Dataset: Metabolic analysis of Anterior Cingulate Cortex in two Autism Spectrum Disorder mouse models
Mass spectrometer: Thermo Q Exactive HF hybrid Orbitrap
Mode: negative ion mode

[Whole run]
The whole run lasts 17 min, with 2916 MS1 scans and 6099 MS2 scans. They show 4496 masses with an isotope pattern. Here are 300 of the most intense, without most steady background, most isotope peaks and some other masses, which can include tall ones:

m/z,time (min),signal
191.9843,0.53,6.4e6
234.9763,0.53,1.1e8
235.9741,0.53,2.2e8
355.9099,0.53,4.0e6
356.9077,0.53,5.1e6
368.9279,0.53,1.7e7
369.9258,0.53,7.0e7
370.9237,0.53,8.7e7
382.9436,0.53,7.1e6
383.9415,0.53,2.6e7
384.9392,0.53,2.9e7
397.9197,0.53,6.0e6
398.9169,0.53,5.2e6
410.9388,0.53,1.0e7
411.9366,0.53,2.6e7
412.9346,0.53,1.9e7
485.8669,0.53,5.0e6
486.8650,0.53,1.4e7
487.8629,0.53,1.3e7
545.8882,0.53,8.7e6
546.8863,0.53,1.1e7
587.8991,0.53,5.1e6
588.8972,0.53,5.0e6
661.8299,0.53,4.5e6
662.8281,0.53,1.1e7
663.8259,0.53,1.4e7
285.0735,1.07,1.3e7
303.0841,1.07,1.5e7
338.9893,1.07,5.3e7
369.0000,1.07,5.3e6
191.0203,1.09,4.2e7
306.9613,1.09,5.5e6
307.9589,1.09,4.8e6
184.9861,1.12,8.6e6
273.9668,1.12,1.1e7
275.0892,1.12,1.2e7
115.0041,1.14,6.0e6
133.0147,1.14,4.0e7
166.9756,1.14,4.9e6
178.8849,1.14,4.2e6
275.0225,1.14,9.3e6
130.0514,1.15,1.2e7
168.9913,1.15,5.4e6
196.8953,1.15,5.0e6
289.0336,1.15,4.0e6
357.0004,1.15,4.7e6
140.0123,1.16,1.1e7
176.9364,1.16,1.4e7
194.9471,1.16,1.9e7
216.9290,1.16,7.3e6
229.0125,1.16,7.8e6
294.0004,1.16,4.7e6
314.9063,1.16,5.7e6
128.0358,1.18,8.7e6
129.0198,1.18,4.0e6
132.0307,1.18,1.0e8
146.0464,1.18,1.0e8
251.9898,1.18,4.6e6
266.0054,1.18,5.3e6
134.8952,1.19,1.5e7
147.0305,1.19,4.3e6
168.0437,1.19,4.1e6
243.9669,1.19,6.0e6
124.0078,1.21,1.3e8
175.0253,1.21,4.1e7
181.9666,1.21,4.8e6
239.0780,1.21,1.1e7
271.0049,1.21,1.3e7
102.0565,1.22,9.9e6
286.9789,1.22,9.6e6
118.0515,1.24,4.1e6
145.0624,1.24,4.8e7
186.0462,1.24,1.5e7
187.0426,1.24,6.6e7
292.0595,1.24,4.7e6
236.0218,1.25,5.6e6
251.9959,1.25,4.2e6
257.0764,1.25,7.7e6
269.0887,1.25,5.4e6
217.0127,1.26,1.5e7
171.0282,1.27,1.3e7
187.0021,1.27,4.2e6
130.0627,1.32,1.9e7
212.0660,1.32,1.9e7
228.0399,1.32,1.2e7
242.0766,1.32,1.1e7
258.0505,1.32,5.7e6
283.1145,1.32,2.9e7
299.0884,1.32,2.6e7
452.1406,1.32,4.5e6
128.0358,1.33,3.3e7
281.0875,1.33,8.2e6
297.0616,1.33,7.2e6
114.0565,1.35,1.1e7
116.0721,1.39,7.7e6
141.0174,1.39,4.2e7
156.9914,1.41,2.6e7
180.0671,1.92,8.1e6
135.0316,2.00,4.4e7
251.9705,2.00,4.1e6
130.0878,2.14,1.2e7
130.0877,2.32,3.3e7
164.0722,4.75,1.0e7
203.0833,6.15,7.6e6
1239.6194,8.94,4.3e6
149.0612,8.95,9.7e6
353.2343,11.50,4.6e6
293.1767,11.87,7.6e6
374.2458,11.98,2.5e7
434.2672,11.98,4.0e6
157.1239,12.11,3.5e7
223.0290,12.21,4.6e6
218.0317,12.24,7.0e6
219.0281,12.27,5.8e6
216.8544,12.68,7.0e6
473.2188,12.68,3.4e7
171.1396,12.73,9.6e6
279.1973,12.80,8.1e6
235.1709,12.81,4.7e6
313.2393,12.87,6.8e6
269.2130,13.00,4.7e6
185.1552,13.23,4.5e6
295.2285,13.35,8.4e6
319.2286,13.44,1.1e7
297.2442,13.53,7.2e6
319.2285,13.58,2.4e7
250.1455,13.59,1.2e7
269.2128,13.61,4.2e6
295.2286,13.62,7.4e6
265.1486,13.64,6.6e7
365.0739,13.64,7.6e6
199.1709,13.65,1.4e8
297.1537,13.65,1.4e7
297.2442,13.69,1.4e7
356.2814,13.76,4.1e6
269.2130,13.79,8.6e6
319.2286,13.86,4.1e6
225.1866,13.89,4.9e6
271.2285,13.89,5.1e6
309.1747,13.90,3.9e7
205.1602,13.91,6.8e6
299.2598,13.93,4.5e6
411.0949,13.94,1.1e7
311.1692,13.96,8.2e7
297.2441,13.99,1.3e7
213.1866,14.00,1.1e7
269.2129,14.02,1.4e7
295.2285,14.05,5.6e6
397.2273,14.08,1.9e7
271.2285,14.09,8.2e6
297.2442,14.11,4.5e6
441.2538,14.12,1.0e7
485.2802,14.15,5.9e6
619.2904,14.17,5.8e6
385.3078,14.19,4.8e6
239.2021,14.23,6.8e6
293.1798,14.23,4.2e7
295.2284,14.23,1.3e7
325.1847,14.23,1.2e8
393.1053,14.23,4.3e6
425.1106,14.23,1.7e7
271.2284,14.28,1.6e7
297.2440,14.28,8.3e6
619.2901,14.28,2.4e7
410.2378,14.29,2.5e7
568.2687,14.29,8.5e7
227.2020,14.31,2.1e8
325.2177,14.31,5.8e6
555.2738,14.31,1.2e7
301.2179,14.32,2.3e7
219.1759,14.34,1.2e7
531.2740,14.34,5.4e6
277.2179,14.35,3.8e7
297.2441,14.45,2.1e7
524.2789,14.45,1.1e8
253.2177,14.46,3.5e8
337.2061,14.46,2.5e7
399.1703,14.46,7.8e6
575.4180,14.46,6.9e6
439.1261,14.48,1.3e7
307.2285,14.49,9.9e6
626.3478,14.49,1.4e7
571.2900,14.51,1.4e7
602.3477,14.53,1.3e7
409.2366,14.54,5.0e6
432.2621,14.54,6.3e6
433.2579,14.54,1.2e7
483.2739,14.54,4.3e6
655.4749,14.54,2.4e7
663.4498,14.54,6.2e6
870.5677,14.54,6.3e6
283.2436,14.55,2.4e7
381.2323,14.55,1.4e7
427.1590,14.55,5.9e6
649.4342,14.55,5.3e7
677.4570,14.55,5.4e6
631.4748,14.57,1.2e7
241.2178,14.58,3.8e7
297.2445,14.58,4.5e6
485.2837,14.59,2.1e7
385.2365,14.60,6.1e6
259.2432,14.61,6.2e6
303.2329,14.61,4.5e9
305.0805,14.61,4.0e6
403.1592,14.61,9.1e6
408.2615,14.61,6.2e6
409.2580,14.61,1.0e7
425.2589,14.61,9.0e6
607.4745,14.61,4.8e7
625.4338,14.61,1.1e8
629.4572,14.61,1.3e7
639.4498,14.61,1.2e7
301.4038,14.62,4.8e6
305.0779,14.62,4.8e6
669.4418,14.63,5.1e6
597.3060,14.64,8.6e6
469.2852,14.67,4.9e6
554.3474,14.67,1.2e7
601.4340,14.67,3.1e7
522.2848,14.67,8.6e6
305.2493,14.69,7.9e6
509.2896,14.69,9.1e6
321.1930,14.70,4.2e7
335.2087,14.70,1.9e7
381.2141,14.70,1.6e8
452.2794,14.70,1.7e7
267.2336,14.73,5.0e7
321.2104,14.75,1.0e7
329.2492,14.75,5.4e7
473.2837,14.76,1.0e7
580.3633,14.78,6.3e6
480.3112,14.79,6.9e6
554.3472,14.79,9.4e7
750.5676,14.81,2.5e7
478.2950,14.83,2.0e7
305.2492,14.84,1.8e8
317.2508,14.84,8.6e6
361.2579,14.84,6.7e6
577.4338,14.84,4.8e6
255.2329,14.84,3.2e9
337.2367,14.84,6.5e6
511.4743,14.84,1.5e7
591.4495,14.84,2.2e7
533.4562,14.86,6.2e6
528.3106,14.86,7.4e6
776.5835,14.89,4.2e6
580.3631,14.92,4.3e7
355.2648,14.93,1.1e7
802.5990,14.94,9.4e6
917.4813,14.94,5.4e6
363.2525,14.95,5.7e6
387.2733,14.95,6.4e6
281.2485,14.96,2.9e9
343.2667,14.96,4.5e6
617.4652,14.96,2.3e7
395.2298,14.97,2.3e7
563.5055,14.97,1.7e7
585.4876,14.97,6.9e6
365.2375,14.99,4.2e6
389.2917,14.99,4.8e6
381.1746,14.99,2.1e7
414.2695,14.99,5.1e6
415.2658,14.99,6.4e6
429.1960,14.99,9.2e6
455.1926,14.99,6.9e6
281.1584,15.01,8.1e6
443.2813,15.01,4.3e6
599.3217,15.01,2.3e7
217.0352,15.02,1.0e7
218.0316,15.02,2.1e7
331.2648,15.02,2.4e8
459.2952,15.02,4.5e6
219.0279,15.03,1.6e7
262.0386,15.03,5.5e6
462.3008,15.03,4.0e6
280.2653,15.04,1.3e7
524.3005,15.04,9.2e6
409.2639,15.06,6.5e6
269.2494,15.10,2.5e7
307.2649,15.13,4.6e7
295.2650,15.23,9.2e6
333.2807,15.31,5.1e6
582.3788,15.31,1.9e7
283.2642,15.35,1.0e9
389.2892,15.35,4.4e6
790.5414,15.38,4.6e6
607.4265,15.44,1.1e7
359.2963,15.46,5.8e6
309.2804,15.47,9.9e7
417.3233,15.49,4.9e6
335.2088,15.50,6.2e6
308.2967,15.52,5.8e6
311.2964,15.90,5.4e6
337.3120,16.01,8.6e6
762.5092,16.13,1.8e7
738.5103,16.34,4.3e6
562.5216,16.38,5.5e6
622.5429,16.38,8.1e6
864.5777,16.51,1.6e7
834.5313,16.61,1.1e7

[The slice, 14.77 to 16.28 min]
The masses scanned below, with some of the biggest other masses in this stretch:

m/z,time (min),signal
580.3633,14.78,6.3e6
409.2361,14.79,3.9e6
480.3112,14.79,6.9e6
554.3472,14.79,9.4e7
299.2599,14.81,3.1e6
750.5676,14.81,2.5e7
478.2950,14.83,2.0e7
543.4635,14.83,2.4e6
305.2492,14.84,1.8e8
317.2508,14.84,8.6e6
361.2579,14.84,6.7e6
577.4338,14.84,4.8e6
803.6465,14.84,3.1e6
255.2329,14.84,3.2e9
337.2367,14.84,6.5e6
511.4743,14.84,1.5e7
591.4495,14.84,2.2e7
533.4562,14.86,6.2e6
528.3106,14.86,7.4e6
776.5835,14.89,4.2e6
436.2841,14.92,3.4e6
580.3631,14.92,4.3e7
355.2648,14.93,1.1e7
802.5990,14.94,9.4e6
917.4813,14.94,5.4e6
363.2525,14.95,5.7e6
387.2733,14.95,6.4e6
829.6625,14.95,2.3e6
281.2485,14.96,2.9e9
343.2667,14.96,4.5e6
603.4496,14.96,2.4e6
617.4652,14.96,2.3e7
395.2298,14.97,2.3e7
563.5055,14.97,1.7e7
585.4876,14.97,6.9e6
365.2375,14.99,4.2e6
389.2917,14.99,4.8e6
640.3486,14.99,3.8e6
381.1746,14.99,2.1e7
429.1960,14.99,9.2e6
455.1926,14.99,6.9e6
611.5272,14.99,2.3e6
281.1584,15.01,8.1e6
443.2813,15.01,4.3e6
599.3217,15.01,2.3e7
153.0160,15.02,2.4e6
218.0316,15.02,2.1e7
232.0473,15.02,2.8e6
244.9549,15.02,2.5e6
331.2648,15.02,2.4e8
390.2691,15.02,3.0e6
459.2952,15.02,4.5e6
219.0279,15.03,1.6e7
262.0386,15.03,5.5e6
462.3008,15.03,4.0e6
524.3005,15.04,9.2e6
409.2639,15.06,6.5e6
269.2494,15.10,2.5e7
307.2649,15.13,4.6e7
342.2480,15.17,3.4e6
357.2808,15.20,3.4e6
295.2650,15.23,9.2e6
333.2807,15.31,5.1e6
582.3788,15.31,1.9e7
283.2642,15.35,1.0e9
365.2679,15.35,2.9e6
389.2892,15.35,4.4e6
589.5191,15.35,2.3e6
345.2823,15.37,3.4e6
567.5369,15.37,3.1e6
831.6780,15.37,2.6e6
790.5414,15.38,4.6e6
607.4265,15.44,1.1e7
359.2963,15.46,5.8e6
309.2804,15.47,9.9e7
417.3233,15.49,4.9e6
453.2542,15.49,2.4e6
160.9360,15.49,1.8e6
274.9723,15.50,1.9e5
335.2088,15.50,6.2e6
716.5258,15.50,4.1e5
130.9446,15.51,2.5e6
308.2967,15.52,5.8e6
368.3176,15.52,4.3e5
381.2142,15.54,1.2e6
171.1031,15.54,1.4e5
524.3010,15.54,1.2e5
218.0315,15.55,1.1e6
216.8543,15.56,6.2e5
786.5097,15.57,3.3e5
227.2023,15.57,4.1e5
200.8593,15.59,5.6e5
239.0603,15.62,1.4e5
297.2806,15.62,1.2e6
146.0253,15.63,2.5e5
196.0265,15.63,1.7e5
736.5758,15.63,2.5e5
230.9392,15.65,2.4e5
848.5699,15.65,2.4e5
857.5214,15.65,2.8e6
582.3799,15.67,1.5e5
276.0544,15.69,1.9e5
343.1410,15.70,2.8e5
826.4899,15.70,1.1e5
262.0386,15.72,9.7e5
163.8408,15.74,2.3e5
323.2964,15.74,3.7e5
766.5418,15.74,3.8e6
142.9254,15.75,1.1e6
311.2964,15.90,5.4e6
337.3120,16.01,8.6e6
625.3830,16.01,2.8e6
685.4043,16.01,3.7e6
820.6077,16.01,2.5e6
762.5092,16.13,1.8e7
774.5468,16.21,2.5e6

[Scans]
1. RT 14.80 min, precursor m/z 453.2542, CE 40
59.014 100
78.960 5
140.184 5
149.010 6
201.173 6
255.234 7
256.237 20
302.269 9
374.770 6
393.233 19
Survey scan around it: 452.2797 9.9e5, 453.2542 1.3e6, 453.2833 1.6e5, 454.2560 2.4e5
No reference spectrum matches. No confident formula. Losses from the precursor: C2H4O2 to 393.233.

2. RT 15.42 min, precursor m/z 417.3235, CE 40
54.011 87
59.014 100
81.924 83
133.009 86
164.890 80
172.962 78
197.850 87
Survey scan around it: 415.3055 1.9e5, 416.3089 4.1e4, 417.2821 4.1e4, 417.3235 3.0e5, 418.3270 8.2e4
Ion formula probably C23H45O6-. This scan alone may not settle the call. Some main peaks are unassigned, so the spectrum may be mixed.

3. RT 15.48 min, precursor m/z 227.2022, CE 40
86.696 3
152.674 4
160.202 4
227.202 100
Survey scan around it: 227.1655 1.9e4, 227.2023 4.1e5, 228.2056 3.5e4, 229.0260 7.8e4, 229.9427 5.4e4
Ion formula probably C14H27O2-. This scan alone may not settle the call.

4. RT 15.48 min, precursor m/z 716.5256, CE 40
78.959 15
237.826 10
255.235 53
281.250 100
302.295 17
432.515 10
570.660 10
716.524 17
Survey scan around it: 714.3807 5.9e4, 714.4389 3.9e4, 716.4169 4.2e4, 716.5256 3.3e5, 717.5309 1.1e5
A weak lead: PE 34:1, C39H76NO8P, [M-H]-.
Peak assignments:
  716.524 = C39H75NO8P- precursor
  281.250 = C18H33O2-
  255.235 = C16H31O2-
  78.959 = O3P-

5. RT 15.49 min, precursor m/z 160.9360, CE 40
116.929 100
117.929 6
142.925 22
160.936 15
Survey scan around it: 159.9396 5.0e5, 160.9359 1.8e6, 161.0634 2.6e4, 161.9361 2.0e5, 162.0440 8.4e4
Reads as inorganic or metal-containing ion.

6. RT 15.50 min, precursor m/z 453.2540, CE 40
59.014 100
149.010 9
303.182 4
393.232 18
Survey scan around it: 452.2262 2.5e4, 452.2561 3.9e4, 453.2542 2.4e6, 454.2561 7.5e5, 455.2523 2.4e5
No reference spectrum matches. Tentative formulas, best first: C21H41O8S- 0.55. If C21H41O8S-: assigned product ions: 393.232 C19H37O6S-, 303.182 C15H27O6-, 149.010 C4H5O6-, 59.014 C2H3O2-. Losses from the precursor: C2H4O2 to 393.232.

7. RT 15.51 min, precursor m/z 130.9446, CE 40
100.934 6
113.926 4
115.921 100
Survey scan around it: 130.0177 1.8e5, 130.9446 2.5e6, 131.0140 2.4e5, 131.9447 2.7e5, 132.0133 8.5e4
Reads as inorganic or metal-containing ion.

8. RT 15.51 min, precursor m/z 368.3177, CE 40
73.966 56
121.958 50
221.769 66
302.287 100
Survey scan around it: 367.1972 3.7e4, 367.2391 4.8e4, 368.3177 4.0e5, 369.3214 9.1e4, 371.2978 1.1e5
Composition C22H42NO3-; not identified further. Some main peaks are unassigned, so the spectrum may be mixed.

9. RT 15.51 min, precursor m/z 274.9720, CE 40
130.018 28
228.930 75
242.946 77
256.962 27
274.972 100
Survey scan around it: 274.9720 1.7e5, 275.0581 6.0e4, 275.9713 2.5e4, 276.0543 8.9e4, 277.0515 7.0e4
Reads as inorganic or metal-containing ion.

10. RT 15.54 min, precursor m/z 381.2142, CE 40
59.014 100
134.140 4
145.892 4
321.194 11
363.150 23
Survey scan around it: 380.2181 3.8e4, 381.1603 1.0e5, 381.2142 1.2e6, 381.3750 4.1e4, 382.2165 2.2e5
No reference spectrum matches. Tentative formulas, best first: C17H33O9- 0.75. If C17H33O9-: peaks explained: 321.194 C15H29O7-, 59.014 C2H3O2-. Losses from the precursor: C2H4O2 to 321.194.

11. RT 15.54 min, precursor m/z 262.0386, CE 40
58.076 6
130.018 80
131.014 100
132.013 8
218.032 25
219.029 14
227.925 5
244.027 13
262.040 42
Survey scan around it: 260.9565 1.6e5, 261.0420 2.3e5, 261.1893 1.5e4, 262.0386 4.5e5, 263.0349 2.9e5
Reads as metal adduct ion.

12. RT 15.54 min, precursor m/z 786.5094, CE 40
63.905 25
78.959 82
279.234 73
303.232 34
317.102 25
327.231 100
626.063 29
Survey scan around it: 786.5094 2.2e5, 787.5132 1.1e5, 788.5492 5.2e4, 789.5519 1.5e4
Likely formula C45H74NO8P ([M-H]-, ion C45H73NO8P-). Class: Glycerophospholipids.
Peak assignments:
  327.231 = C15H36O5P-
  279.234 = C18H31O2-
  78.959 = O3P-

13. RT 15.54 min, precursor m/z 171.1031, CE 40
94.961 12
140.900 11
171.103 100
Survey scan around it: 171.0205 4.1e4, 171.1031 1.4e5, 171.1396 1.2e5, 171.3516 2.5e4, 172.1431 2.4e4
Ion formula probably C9H15O3-. This scan alone may not settle the call. The spectrum may be mixed.

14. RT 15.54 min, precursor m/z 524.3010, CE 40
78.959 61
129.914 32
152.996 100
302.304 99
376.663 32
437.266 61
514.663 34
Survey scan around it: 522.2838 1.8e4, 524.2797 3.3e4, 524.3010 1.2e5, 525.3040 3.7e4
Composition C24H47NO9P-; not identified further. This scan alone may not settle the call.

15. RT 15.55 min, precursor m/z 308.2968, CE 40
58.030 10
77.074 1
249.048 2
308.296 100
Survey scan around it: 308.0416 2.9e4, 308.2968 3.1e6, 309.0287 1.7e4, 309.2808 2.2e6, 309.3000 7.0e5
Likely formula C20H39NO ([M-H]-, ion C20H38NO-).
Peak assignments:
  308.296 = C20H38NO- precursor
  58.030 = C2H4NO-

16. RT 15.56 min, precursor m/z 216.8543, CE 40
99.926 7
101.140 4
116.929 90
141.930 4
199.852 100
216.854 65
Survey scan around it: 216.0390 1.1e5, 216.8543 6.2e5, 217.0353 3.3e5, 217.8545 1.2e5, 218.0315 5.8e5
Reads as inorganic or metal-containing ion.

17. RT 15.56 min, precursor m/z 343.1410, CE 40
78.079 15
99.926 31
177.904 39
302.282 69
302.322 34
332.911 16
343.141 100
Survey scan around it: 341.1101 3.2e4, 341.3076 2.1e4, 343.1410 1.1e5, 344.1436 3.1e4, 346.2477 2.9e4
Reads as metal adduct ion. This scan alone may not settle the call.

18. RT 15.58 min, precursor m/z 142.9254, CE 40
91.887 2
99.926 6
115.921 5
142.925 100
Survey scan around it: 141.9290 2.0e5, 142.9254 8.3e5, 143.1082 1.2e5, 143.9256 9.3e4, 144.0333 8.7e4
Ion formula probably C3BrN2-. This scan alone may not settle the call.

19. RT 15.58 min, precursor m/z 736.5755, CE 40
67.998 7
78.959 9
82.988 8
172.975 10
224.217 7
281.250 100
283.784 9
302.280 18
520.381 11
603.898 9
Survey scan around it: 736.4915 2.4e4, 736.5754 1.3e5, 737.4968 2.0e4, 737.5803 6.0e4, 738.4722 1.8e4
Ion formula probably C43H78NO8-.
Peak assignments:
  281.250 = C18H33O2-

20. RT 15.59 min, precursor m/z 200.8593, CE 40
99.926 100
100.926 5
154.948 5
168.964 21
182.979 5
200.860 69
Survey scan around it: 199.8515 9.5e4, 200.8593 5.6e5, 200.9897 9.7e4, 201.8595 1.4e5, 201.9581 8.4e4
Reads as inorganic or metal-containing ion.

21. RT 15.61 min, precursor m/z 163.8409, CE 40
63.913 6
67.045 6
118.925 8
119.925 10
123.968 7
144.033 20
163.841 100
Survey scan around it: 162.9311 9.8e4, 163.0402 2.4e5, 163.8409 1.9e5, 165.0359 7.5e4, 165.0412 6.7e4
Reads as inorganic or metal-containing ion. This scan alone may not settle the call.

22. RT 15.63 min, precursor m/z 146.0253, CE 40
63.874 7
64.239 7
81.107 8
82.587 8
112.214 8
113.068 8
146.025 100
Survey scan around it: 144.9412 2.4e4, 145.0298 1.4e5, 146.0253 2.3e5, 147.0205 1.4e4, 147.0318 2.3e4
Ion formula probably C8H4NO2-. This scan alone may not settle the call.

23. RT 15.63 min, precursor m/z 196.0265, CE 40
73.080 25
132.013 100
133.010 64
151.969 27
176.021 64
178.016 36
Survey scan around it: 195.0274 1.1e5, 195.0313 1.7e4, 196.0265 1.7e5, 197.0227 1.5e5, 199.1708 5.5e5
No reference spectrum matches. No confident formula. Losses from the precursor: H2O to 178.016, HF to 176.021.

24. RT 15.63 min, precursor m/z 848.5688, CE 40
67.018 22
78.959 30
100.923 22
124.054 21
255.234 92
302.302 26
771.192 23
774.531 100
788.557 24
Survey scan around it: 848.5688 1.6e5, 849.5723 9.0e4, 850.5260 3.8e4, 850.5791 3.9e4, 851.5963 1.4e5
Ion formula probably C44H83NO12P-.
Peak assignments:
  774.531 = C41H77NO10P- (C3H6O2 lost)
  255.234 = C16H31O2-
  78.959 = O3P-

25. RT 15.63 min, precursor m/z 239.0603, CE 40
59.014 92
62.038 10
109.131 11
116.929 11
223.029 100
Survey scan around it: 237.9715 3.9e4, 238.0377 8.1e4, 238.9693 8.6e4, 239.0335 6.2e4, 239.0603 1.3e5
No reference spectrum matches. Tentative formulas, best first: C8H15O6S- 0.47. The spectrum may be mixed.

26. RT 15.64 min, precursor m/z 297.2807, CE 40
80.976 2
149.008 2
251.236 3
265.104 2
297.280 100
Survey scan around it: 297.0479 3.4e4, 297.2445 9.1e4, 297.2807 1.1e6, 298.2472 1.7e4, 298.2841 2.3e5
Ion formula probably C19H37O2-.

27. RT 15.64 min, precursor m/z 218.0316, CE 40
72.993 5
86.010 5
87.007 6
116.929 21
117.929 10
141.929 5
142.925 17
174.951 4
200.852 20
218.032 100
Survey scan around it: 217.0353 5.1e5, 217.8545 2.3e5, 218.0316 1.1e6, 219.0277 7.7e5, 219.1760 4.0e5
Reads as inorganic or metal-containing ion.

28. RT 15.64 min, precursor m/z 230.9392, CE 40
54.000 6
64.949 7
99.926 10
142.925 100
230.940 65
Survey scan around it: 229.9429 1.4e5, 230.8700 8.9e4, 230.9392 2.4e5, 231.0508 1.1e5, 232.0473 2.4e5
Reads as inorganic or metal-containing ion.

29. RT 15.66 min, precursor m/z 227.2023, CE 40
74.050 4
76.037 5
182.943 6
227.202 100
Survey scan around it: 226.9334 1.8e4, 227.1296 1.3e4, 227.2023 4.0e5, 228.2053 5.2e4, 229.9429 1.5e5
Composition C14H27O2-; not identified further.

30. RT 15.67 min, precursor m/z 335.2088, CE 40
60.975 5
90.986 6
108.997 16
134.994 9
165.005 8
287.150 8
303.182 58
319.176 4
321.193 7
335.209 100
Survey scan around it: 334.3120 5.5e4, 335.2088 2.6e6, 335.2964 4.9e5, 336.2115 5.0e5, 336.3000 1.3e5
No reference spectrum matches. Tentative formulas, best first: C16H31O7- 0.83. Top candidate: [M-H]- of C16H32O7. If C16H31O7-: assigned ions: 321.193 C15H29O7-, 319.176 C15H27O7-, 303.182 C15H27O6-, 287.150 C14H23O6-, 165.005 C4H5O7-, 134.994 C3H3O6-. Losses from the precursor: CH4O to 303.182.

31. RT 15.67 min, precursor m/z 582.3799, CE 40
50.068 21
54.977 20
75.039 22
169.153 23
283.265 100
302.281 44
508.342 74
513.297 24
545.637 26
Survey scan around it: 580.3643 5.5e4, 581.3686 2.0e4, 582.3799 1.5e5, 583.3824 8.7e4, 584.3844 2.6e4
Composition C28H57NO9P-; not identified further. This scan alone may not settle the call.

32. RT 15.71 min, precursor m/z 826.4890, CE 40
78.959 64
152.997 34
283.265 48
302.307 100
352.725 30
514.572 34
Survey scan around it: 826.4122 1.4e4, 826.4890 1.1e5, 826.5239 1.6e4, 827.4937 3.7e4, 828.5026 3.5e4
Ion formula probably C43H73NO12P-.
Peak assignments:
  302.307 = C18H40NO2-
  283.265 = C18H35O2-
  152.997 = C3H6O5P-
  78.959 = O3P-

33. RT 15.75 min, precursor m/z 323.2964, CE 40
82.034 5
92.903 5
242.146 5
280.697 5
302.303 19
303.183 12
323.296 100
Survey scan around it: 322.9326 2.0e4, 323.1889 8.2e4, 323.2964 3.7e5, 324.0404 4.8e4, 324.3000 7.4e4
Ion formula probably C21H39O2-.

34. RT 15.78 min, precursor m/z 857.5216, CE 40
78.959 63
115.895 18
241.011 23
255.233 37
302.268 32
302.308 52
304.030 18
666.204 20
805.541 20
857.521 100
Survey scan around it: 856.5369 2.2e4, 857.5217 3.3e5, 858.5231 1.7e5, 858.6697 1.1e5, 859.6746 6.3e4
Ion formula probably C45H78O13P-.

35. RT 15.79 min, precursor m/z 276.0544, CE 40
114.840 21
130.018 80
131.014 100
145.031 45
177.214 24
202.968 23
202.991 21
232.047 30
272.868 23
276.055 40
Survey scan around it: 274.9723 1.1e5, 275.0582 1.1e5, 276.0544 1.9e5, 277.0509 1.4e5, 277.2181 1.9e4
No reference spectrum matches. Tentative formulas, best first: C13H11ClN3O2- 0.15.

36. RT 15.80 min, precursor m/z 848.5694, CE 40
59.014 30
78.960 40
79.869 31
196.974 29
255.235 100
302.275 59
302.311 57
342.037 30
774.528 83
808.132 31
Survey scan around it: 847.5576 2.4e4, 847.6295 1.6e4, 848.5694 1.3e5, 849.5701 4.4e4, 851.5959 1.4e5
Likely formula C42H80NO10P ([M+CH3COO]-, ion C44H83NO12P-). Class: Glycerophospholipids. This scan alone may not settle the call.
Peak assignments:
  342.037 = C10H15O11P-•
  255.235 = C16H31O2-
  78.960 = O3P-
  59.014 = C2H3O2-

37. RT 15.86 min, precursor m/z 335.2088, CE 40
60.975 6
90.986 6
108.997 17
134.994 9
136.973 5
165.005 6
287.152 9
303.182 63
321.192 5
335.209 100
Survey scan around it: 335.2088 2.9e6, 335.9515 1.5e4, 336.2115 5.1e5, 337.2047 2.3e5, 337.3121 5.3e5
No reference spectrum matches. Tentative formulas, best first: C16H31O7- 0.84. Top candidate: [M-H]- of C16H32O7. If C16H31O7-: fragment formulas: 321.192 C15H29O7-, 303.182 C15H27O6-, 287.152 C14H23O6-, 165.005 C4H5O7-, 134.994 C3H3O6-. Losses from the precursor: CH4O to 303.182.

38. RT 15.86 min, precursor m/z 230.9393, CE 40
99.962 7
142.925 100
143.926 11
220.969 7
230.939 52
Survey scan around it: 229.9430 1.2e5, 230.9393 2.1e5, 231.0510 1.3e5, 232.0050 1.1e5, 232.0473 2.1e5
Reads as inorganic or metal-containing ion. The spectrum may be mixed.

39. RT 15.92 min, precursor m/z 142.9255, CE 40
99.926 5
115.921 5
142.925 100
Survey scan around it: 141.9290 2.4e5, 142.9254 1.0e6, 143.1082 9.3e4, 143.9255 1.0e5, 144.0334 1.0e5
Ion formula probably C3BrN2-.

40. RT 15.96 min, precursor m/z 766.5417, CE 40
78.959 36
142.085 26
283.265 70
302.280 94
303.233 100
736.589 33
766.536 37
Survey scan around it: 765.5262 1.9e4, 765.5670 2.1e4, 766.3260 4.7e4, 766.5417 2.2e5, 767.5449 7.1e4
Likely the lipid PE 38:4 (C43H78NO8P, [M-H]-).
Peak assignments:
  766.536 = C43H77NO8P- precursor
  303.233 = C20H31O2-
  283.265 = C18H35O2-
  78.959 = O3P-

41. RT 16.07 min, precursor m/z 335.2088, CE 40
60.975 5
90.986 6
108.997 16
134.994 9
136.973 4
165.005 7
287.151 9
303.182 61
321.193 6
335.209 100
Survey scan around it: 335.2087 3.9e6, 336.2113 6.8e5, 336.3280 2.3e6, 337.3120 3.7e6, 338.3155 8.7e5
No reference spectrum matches. Tentative formulas, best first: C16H31O7- 0.71. Top candidate: [M-H]- of C16H32O7. If C16H31O7-: assigned product ions: 321.193 C15H29O7-, 303.182 C15H27O6-, 287.151 C14H23O6-, 165.005 C4H5O7-, 134.994 C3H3O6-. Losses from the precursor: CH4O to 303.182.

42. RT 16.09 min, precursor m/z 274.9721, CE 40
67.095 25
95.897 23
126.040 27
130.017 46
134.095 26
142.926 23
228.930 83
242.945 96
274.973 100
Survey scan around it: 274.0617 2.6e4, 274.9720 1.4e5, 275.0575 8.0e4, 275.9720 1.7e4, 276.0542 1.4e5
Reads as inorganic or metal-containing ion.

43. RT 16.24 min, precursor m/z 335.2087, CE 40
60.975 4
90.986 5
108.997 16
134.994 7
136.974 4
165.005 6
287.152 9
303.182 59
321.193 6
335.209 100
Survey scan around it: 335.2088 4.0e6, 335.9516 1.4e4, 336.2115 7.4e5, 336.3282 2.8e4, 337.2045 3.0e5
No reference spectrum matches. Tentative formulas, best first: C16H31O7- 0.88. Top candidate: [M-H]- of C16H32O7. If C16H31O7-: fragments: 321.193 C15H29O7-, 303.182 C15H27O6-, 287.152 C14H23O6-, 165.005 C4H5O7-, 134.994 C3H3O6-. Losses from the precursor: CH4O to 303.182.

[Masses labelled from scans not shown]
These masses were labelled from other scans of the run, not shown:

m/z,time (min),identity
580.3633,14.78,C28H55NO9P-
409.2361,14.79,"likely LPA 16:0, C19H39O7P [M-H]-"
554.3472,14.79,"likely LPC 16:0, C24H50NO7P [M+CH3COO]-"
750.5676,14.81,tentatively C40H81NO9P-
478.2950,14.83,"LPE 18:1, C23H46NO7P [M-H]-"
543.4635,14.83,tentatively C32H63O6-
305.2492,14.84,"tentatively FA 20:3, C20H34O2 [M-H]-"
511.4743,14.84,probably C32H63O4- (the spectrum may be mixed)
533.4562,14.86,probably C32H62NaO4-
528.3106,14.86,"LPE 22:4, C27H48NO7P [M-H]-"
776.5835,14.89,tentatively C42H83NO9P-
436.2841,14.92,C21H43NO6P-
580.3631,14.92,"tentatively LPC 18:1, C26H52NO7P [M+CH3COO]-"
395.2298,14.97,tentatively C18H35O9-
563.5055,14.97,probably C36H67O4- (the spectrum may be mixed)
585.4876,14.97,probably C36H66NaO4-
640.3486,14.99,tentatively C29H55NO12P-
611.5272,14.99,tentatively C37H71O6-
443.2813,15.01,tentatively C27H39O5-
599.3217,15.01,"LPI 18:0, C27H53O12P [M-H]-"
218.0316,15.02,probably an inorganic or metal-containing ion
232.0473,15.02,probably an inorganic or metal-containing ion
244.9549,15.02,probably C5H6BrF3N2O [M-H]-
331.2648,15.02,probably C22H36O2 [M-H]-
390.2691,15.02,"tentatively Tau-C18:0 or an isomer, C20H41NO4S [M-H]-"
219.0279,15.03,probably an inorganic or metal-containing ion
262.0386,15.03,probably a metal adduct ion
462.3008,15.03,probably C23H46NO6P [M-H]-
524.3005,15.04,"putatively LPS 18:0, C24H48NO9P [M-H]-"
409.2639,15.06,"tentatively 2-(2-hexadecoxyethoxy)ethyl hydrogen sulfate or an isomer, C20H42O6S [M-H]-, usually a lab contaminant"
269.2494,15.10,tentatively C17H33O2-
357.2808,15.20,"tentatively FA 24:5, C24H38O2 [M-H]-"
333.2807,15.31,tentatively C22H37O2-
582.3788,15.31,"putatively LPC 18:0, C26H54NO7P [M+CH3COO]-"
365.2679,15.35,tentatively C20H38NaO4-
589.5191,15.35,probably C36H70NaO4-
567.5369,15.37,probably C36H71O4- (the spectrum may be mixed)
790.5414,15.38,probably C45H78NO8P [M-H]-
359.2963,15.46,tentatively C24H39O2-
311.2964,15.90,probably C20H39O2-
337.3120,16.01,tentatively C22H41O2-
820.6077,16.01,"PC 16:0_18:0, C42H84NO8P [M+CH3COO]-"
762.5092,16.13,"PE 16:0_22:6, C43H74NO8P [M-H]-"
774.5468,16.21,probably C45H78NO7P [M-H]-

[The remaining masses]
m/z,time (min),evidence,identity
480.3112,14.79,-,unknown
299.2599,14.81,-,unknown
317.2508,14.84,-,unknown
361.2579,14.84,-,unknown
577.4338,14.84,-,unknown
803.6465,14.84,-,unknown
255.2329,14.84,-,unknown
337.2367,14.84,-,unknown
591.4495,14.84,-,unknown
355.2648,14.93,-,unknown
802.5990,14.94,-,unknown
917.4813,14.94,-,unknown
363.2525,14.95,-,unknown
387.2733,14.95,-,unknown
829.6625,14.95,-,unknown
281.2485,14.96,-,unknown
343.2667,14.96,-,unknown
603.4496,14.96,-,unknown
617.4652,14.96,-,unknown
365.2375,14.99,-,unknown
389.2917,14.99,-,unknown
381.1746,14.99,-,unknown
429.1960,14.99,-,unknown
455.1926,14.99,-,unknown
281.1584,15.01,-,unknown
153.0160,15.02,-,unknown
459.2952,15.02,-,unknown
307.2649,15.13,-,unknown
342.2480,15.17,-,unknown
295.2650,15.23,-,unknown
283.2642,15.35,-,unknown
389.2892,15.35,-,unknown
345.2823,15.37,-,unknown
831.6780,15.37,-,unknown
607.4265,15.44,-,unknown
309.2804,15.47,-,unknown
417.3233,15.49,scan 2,tentatively C23H45O6- (the spectrum may be mixed)
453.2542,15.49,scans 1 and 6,unknown
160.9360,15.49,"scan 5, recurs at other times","probably an inorganic or metal-containing ion (perhaps background, or a peak's tail)"
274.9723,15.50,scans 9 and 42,probably an inorganic or metal-containing ion
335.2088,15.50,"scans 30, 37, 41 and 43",unknown
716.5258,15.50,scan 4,"tentatively PE 34:1, C39H76NO8P [M-H]-"
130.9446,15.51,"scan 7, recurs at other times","probably an inorganic or metal-containing ion (perhaps background, or a peak's tail)"
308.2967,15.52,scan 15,probably C20H39NO [M-H]-
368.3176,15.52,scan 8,probably C22H42NO3- (the spectrum may be mixed)
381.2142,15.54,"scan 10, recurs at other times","unknown (perhaps background, or a peak's tail)"
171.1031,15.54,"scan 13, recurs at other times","tentatively C9H15O3- (the spectrum may be mixed) (perhaps background, or a peak's tail)"
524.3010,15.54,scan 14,probably C24H47NO9P-
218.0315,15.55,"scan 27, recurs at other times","probably an inorganic or metal-containing ion (perhaps background, or a peak's tail)"
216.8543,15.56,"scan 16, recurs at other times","probably an inorganic or metal-containing ion (perhaps background, or a peak's tail)"
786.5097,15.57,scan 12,probably C45H74NO8P [M-H]-
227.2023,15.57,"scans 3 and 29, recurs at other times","tentatively C14H27O2- (perhaps background, or a peak's tail)"
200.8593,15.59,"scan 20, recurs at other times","probably an inorganic or metal-containing ion (perhaps background, or a peak's tail)"
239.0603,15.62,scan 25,unknown
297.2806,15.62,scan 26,tentatively C19H37O2-
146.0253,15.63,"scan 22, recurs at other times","tentatively C8H4NO2- (perhaps background, or a peak's tail)"
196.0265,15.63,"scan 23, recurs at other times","unknown (perhaps background, or a peak's tail)"
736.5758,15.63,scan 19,tentatively C43H78NO8-
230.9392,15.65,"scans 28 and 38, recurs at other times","probably an inorganic or metal-containing ion (perhaps background, or a peak's tail)"
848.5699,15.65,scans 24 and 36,probably C42H80NO10P [M+CH3COO]-
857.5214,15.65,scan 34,tentatively C45H78O13P-
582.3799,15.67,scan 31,probably C28H57NO9P-
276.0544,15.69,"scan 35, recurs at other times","unknown (perhaps background, or a peak's tail)"
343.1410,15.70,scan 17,probably a metal adduct ion
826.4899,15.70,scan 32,tentatively C43H73NO12P-
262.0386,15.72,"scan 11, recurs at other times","probably a metal adduct ion (perhaps background, or a peak's tail)"
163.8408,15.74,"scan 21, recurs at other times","probably an inorganic or metal-containing ion (perhaps background, or a peak's tail)"
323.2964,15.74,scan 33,tentatively C21H39O2-
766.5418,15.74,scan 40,"likely PE 38:4, C43H78NO8P [M-H]-"
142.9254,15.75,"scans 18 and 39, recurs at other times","tentatively C3BrN2- (perhaps background, or a peak's tail)"
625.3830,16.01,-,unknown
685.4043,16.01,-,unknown